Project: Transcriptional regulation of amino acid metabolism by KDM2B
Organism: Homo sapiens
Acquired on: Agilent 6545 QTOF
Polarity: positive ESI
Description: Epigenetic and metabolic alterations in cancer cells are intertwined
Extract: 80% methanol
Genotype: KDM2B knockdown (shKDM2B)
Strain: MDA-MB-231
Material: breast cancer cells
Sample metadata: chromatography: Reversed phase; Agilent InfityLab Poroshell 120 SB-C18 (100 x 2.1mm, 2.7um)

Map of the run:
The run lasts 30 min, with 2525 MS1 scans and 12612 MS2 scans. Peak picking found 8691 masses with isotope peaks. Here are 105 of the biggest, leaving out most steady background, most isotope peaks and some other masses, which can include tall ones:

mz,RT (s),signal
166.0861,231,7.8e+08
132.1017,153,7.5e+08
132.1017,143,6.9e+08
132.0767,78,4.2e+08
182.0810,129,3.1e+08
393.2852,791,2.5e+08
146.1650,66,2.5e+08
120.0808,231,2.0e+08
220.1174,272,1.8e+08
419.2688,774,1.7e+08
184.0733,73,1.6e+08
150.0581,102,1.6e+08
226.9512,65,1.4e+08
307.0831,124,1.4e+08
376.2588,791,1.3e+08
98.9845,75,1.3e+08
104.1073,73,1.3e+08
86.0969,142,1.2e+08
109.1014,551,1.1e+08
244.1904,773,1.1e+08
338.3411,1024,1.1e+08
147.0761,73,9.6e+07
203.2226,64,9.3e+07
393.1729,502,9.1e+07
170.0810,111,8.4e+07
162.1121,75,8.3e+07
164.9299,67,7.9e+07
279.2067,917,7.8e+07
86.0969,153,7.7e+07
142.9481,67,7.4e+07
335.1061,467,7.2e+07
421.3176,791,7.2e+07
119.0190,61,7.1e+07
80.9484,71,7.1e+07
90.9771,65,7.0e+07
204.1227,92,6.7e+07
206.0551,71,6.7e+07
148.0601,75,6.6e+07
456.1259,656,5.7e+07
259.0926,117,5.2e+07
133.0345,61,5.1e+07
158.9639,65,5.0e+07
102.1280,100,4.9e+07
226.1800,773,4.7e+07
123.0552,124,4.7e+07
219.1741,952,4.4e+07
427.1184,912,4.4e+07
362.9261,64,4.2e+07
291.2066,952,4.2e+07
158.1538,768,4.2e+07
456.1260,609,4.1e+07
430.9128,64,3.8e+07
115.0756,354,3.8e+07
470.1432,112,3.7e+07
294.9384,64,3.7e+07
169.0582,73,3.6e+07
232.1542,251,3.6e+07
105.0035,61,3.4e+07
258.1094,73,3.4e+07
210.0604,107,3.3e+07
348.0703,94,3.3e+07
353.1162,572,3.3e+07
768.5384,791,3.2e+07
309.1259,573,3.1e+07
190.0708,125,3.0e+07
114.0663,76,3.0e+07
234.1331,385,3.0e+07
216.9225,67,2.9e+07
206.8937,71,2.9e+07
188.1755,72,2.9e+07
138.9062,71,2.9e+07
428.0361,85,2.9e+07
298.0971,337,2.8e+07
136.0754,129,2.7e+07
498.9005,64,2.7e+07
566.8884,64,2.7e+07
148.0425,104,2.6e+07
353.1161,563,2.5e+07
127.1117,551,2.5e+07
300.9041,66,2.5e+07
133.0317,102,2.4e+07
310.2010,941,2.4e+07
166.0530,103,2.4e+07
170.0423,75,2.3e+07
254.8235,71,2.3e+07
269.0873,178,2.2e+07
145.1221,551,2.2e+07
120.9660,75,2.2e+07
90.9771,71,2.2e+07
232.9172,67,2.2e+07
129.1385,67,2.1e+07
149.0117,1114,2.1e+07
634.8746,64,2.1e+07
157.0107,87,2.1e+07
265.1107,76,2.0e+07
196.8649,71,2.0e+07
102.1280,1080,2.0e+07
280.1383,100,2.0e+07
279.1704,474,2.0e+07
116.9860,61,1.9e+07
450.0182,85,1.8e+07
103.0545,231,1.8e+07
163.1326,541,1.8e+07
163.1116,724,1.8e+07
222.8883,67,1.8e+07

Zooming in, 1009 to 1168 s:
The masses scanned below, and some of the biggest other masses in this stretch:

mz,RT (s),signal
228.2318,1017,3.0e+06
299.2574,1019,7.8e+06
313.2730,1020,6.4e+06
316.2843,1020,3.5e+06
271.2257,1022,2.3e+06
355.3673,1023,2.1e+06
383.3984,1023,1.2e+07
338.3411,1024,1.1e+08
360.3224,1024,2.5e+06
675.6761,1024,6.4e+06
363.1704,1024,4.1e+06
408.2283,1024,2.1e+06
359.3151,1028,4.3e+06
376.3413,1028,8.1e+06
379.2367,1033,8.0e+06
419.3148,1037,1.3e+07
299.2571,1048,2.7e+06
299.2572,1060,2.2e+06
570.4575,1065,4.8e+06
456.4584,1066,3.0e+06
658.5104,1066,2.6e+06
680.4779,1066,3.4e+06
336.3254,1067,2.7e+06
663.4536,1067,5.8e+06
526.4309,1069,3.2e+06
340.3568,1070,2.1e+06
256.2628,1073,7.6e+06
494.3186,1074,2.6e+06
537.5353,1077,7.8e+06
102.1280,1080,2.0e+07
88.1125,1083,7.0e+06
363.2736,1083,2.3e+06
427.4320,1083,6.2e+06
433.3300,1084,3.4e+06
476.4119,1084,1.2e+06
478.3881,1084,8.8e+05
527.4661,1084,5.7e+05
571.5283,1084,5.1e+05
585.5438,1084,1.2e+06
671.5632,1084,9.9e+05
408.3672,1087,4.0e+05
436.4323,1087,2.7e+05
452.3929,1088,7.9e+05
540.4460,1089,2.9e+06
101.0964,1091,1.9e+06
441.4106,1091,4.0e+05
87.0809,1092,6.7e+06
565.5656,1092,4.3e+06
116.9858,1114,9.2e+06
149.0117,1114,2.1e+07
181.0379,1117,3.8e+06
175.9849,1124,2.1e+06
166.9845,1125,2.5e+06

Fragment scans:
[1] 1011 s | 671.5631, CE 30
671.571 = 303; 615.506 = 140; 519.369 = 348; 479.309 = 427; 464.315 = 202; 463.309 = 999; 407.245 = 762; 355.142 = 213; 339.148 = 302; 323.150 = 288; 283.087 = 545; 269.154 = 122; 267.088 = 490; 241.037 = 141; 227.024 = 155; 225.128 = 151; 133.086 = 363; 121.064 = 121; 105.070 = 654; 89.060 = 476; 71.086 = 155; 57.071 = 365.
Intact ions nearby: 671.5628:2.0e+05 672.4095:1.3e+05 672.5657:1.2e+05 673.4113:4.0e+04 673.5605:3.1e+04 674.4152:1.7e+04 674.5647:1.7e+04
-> Best ion formula, uncertain: C40H79O5S+. The call may need more than this one scan. Some main peaks are unassigned, so the spectrum may be mixed.

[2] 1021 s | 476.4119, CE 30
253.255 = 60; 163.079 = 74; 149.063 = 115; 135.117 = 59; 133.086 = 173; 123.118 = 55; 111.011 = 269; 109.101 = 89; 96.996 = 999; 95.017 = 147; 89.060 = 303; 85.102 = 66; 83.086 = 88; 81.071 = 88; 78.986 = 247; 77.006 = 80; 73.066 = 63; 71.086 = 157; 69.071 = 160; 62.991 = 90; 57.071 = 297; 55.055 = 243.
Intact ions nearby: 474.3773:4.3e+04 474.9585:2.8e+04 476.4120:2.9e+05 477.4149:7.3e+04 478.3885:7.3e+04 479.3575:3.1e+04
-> By mass alone: 135.117 C10H15+, 133.086 C6H13O3+, 109.101 C8H13+, 89.060 C4H9O2+, 85.102 C6H13+, 83.086 C6H11+, 81.071 C6H9+, 71.086 C5H11+, 69.071 C5H9+. Often a marker: 133.086 (polyethylene glycol unit), 89.060 (polyethylene glycol unit); isomers are possible.

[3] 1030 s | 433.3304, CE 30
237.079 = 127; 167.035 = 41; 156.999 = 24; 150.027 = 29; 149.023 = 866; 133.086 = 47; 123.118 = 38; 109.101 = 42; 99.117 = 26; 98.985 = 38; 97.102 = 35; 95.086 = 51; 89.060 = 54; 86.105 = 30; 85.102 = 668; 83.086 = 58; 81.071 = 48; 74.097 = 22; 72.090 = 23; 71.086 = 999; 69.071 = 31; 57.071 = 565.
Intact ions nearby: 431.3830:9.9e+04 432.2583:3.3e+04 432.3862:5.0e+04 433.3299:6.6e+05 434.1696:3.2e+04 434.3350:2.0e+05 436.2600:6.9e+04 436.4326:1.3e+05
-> Likely formula C27H44O4 ([M+H]+, ion C27H45O4+). Class: Benzene and substituted derivatives.
Possible structures for C27H44O4 [M+H]+ (probability):
  CC(C)CCCCCCCOC(=O)c1ccccc1C(=O)OCCCCCCC(C)C 0.14
  2-O-decyl 1-O-nonyl benzene-1,2-dicarboxylate, CCCCCCCCCCOC(=O)c1ccccc1C(=O)OCCCCCCCCC 0.09
  none of these 0.77
Assigned peaks:
  57.071 C4H9+
  71.086 C5H11+
  81.071 C6H9+
  83.086 C6H11+
  85.102 C6H13+
  95.086 C7H11+
  109.101 C8H13+
  149.023 C8H5O3+
  167.035 C8H7O4+

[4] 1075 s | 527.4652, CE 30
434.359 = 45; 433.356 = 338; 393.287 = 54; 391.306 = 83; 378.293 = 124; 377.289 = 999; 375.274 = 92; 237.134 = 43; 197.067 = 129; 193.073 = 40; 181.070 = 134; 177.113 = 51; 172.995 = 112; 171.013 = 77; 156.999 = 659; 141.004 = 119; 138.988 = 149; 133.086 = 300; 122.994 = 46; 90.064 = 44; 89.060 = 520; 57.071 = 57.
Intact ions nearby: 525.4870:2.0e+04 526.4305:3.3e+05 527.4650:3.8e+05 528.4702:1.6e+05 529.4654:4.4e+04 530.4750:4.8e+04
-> By mass alone: 133.086 C6H13O3+, 89.060 C4H9O2+. Often a marker: 133.086 (polyethylene glycol unit), 89.060 (polyethylene glycol unit); isomers are possible.

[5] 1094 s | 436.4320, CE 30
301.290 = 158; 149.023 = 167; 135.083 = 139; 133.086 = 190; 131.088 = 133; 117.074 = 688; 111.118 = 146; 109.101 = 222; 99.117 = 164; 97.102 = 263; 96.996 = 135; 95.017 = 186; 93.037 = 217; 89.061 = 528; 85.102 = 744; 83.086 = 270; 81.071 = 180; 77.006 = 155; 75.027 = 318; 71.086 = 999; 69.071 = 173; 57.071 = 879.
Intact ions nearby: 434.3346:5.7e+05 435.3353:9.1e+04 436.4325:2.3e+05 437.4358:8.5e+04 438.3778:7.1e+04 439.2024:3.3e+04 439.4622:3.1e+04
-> By mass alone: 133.086 C6H13O3+, 111.118 C8H15+, 109.101 C8H13+, 99.117 C7H15+, 97.102 C7H13+, 89.061 C4H9O2+, 85.102 C6H13+, 83.086 C6H11+, 81.071 C6H9+, 71.086 C5H11+, 69.071 C5H9+. Often a marker: 133.086 (polyethylene glycol unit), 89.061 (polyethylene glycol unit); isomers are possible.

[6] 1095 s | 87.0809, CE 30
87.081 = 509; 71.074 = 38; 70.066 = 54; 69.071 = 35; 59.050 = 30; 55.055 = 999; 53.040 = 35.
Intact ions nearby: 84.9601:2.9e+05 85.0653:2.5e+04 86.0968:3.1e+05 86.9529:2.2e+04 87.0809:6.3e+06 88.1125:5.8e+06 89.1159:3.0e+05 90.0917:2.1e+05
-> Likely formula C5H10O ([M+H]+, ion C5H11O+).
Possible structures for C5H10O [M+H]+ (probability):
  2-Pentanone, CCCC(C)=O 0.15
  2-methylbutanal, CCC(C)C=O 0.05
  Isovaleraldehyde, CC(C)CC=O 0.04
  Methyl isopropyl ketone, CC(=O)C(C)C 0.04
  none of these 0.72
Assigned peaks:
  55.055 C4H7+ (CH4O lost)
  87.081 C5H11O+ (precursor)

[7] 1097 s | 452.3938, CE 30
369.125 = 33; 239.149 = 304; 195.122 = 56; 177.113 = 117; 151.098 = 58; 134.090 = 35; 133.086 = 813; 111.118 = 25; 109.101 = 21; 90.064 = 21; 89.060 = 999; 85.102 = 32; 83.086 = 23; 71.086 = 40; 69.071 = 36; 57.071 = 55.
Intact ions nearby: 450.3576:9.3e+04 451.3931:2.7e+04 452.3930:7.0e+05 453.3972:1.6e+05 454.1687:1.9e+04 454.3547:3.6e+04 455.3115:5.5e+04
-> Likely CCCCCCCCCCCCCCOCCOCCOCCOCCOCCO or a close isomer (C24H50O6, [M+NH4]+). Class: Organooxygen compounds.
Assigned peaks:
  57.071 C4H9+
  71.086 C5H11+
  151.098 C6H15O4+

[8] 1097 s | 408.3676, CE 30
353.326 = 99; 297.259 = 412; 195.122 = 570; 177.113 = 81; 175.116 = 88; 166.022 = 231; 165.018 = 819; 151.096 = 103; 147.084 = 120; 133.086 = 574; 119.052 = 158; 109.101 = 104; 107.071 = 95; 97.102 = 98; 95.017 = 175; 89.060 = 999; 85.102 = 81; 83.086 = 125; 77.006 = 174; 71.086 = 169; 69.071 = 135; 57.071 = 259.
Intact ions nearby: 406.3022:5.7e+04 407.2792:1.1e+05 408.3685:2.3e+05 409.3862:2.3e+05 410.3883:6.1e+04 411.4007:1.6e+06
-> Likely formula C22H46O5 ([M+NH4]+, ion C22H50NO5+).

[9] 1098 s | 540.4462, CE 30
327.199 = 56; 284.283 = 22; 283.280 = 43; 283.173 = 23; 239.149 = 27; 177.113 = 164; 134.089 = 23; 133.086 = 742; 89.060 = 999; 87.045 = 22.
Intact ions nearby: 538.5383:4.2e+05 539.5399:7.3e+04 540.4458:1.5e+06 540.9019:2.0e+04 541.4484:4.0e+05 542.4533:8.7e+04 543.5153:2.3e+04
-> [M+NH4]+ of C28H58O8; a weak lead is CCCCCCCCCCCCCCOCCOCCOCCOCCOCCOCCOCCO or something close to it. Class: Organooxygen compounds.

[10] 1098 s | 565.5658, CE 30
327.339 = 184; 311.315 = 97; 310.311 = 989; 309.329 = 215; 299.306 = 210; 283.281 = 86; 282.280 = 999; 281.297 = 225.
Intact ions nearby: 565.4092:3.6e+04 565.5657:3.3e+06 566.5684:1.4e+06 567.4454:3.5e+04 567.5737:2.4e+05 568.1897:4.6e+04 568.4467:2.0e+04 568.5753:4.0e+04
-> Likely N-[2-(hexadecanoylamino)ethyl]octadecanamide, CCCCCCCCCCCCCCCCCC(=O)NCCNC(=O)CCCCCCCCCCCCCCC or a close isomer (C36H72N2O2, [M+H]+). Class: Fatty Acyls.
Assigned peaks:
  282.280 C18H36NO+
  310.311 C20H40NO+
  327.339 C20H43N2O+

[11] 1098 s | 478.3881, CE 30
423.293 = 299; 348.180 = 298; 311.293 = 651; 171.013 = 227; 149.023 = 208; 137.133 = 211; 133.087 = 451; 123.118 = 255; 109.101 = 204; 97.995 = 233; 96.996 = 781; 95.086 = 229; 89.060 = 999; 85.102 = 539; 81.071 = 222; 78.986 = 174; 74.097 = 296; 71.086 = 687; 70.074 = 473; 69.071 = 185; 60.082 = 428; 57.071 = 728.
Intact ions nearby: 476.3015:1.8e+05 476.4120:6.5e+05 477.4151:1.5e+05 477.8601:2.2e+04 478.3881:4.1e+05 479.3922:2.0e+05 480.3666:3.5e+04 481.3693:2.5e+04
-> By mass alone: 137.133 C10H17+, 133.087 C6H13O3+, 123.118 C9H15+, 109.101 C8H13+, 95.086 C7H11+, 89.060 C4H9O2+, 85.102 C6H13+, 81.071 C6H9+, 74.097 C4H12N+, 71.086 C5H11+, 69.071 C5H9+. Often a marker: 133.087 (polyethylene glycol unit), 89.060 (polyethylene glycol unit); isomers are possible.

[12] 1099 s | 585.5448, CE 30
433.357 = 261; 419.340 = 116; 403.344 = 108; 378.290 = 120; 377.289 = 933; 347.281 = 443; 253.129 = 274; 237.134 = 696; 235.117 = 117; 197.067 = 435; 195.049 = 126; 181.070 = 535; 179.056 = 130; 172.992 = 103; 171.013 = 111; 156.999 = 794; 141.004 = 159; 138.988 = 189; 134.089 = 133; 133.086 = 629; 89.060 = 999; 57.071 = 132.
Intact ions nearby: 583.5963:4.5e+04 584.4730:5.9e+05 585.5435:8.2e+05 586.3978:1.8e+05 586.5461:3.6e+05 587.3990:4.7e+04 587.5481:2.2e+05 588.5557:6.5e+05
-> By mass alone: 133.086 C6H13O3+, 89.060 C4H9O2+. Often a marker: 133.086 (polyethylene glycol unit), 89.060 (polyethylene glycol unit); isomers are possible.

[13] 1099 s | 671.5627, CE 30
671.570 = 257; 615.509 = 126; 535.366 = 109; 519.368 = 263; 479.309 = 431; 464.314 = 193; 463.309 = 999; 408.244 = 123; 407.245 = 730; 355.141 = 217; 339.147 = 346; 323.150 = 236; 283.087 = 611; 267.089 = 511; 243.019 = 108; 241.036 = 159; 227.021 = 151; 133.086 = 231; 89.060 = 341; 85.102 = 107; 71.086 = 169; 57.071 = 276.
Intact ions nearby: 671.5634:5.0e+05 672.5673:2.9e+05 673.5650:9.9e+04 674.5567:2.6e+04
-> Best ion formula, uncertain: C40H79O5S+. The call may need more than this one scan. Some main peaks are unassigned, so the spectrum may be mixed.

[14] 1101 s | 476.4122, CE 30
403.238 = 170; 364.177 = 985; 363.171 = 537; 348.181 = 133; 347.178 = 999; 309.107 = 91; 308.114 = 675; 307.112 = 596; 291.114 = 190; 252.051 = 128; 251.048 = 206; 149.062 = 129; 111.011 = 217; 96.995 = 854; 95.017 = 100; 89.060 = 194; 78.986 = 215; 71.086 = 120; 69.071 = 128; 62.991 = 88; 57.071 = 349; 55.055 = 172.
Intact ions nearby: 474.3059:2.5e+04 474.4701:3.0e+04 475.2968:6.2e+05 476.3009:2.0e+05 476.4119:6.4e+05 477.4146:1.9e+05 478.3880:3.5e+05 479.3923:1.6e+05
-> By mass alone: 89.060 C4H9O2+, 71.086 C5H11+, 69.071 C5H9+. Often a marker: 89.060 (polyethylene glycol unit); isomers are possible.

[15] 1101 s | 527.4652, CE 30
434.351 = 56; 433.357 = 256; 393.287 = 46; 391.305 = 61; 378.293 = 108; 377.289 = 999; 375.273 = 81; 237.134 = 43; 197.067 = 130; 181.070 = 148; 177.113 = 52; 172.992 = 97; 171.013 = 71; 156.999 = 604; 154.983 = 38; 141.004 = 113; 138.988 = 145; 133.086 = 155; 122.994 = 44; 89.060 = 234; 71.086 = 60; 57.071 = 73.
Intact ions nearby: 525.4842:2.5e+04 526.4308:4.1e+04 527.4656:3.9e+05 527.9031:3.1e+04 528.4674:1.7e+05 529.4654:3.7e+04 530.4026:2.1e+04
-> By mass alone: 133.086 C6H13O3+, 89.060 C4H9O2+, 71.086 C5H11+. Often a marker: 133.086 (polyethylene glycol unit), 89.060 (polyethylene glycol unit); isomers are possible.

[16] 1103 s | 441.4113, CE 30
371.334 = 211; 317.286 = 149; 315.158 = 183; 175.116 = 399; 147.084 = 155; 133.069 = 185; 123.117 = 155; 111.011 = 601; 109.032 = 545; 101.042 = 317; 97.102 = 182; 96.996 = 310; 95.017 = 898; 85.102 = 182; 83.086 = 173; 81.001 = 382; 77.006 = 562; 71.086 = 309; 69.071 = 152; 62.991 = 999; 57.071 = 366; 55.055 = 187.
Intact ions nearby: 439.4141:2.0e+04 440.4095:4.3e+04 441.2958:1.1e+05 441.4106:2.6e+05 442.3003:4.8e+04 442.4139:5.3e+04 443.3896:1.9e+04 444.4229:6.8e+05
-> By mass alone: 97.102 C7H13+, 85.102 C6H13+, 83.086 C6H11+, 71.086 C5H11+, 69.071 C5H9+.

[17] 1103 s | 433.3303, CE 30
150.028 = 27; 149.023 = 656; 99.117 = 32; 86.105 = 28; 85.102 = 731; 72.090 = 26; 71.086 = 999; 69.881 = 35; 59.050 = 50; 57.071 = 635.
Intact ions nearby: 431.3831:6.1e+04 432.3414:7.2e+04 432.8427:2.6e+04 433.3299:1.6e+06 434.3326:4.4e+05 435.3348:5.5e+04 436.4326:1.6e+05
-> Likely formula C27H44O4 ([M+H]+, ion C27H45O4+). Class: Benzene and substituted derivatives.
Possible structures for C27H44O4 [M+H]+ (probability):
  CC(C)CCCCCCCOC(=O)c1ccccc1C(=O)OCCCCCCC(C)C 0.14
  2-O-decyl 1-O-nonyl benzene-1,2-dicarboxylate, CCCCCCCCCCOC(=O)c1ccccc1C(=O)OCCCCCCCCC 0.09
  none of these 0.77
Assigned peaks:
  57.071 C4H9+
  59.050 C3H7O+
  71.086 C5H11+
  85.102 C6H13+
  149.023 C8H5O3+

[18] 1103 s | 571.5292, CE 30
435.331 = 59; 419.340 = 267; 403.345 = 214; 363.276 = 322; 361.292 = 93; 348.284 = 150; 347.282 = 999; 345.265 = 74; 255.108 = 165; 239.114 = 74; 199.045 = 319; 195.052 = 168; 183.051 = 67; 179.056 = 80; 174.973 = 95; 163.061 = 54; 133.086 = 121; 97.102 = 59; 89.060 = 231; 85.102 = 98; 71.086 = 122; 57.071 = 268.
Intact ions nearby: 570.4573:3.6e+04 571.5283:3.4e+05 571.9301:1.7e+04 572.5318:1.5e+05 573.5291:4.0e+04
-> By mass alone: 133.086 C6H13O3+, 97.102 C7H13+, 89.060 C4H9O2+, 85.102 C6H13+, 71.086 C5H11+. Often a marker: 89.060 (polyethylene glycol unit); isomers are possible.

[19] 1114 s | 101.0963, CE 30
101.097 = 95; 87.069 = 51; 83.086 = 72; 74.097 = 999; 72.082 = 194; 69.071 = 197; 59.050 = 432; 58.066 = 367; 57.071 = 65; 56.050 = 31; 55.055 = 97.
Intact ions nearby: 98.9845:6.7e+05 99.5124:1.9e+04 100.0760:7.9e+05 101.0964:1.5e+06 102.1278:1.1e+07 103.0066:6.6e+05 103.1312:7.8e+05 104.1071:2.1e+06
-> Best ion formula, uncertain: C6H13O+. The call may need more than this one scan. Some main peaks are unassigned, so the spectrum may be mixed.

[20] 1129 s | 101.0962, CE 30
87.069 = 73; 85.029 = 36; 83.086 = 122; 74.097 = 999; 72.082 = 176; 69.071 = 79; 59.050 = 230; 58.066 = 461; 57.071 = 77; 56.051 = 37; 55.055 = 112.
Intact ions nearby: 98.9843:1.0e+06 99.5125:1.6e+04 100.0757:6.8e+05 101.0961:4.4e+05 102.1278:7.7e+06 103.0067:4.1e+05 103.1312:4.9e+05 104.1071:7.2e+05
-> Best ion formula, uncertain: C6H13O+. The call may need more than this one scan. Some main peaks are unassigned, so the spectrum may be mixed.

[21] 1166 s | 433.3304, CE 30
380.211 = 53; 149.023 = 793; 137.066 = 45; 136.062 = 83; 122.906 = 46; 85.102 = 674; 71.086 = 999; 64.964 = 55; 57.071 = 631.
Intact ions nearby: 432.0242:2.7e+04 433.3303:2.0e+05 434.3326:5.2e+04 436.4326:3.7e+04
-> Likely formula C27H44O4 ([M+H]+, ion C27H45O4+). Class: Benzene and substituted derivatives.
Possible structures for C27H44O4 [M+H]+ (probability):
  CC(C)CCCCCCCOC(=O)c1ccccc1C(=O)OCCCCCCC(C)C 0.14
  2-O-decyl 1-O-nonyl benzene-1,2-dicarboxylate, CCCCCCCCCCOC(=O)c1ccccc1C(=O)OCCCCCCCCC 0.09
  none of these 0.77
Assigned peaks:
  57.071 C4H9+
  71.086 C5H11+
  85.102 C6H13+
  149.023 C8H5O3+

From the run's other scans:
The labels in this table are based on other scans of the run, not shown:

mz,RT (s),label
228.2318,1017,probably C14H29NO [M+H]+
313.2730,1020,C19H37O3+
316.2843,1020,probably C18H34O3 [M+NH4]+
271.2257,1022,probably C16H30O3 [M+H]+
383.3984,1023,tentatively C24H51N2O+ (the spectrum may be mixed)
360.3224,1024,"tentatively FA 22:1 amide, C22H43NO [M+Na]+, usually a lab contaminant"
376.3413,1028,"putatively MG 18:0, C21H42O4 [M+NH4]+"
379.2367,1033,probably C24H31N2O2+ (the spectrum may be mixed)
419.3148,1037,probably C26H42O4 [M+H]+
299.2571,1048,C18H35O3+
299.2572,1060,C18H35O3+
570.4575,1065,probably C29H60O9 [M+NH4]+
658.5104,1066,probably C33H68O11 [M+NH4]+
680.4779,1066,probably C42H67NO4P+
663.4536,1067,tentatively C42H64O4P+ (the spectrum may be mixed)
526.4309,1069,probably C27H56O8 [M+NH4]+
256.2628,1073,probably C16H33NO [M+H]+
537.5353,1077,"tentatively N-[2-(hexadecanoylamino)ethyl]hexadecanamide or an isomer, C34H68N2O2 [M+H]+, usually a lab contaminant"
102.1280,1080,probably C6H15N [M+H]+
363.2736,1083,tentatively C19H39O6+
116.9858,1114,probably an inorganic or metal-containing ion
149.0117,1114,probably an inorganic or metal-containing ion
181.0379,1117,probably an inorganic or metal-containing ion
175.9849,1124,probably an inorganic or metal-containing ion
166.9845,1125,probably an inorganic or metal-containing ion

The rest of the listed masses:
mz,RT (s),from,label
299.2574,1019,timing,probably [M+H]+ of the molecule that gives 316.2843 (C18H34O3)
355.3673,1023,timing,"probably [M+NH4]+ of the molecule that gives 360.3224 (tentatively FA 22:1 amide), usually a lab contaminant"
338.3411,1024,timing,"probably [M+H]+ of the molecule that gives 360.3224 (tentatively FA 22:1 amide), usually a lab contaminant"
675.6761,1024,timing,"probably [2M+H]+ of the molecule that gives 360.3224 (tentatively FA 22:1 amide), usually a lab contaminant"
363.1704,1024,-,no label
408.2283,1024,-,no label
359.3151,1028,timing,probably [M+H]+ of the molecule that gives 376.3413 (putatively MG 18:0)
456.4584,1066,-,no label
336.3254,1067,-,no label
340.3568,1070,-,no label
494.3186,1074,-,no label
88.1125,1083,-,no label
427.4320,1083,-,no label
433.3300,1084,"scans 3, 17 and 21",probably C27H44O4 [M+H]+
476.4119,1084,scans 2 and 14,no label
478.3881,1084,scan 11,no label
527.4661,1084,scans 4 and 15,no label
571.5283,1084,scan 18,no label
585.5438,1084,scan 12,no label
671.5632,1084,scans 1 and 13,tentatively C40H79O5S+ (the spectrum may be mixed)
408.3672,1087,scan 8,probably C22H46O5 [M+NH4]+
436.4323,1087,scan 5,no label
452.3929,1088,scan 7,"likely CCCCCCCCCCCCCCOCCOCCOCCOCCOCCO or an isomer, C24H50O6 [M+NH4]+, usually a lab contaminant"
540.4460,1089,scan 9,"tentatively CCCCCCCCCCCCCCOCCOCCOCCOCCOCCOCCOCCO or an isomer, C28H58O8 [M+NH4]+, usually a lab contaminant"
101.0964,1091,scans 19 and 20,tentatively C6H13O+ (the spectrum may be mixed)
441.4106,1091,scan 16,no label
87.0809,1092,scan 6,probably C5H10O [M+H]+
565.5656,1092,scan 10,"likely N-[2-(hexadecanoylamino)ethyl]octadecanamide or an isomer, C36H72N2O2 [M+H]+, usually a lab contaminant"

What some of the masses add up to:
- At 1020 s, 2 masses probably come from one molecule, C18H34O3: 316.2843 [M+NH4]+ and 299.2574 [M+H]+.
- At 1024 s, 4 masses probably come from one molecule, tentatively FA 22:1 amide (C22H43NO), usually a lab contaminant: 360.3224 [M+Na]+, 338.3411 [M+H]+, 355.3673 [M+NH4]+ and 675.6761 [2M+H]+.
- At 1028 s, 2 masses probably come from one molecule, putatively MG 18:0 (C21H42O4): 376.3413 [M+NH4]+ and 359.3151 [M+H]+.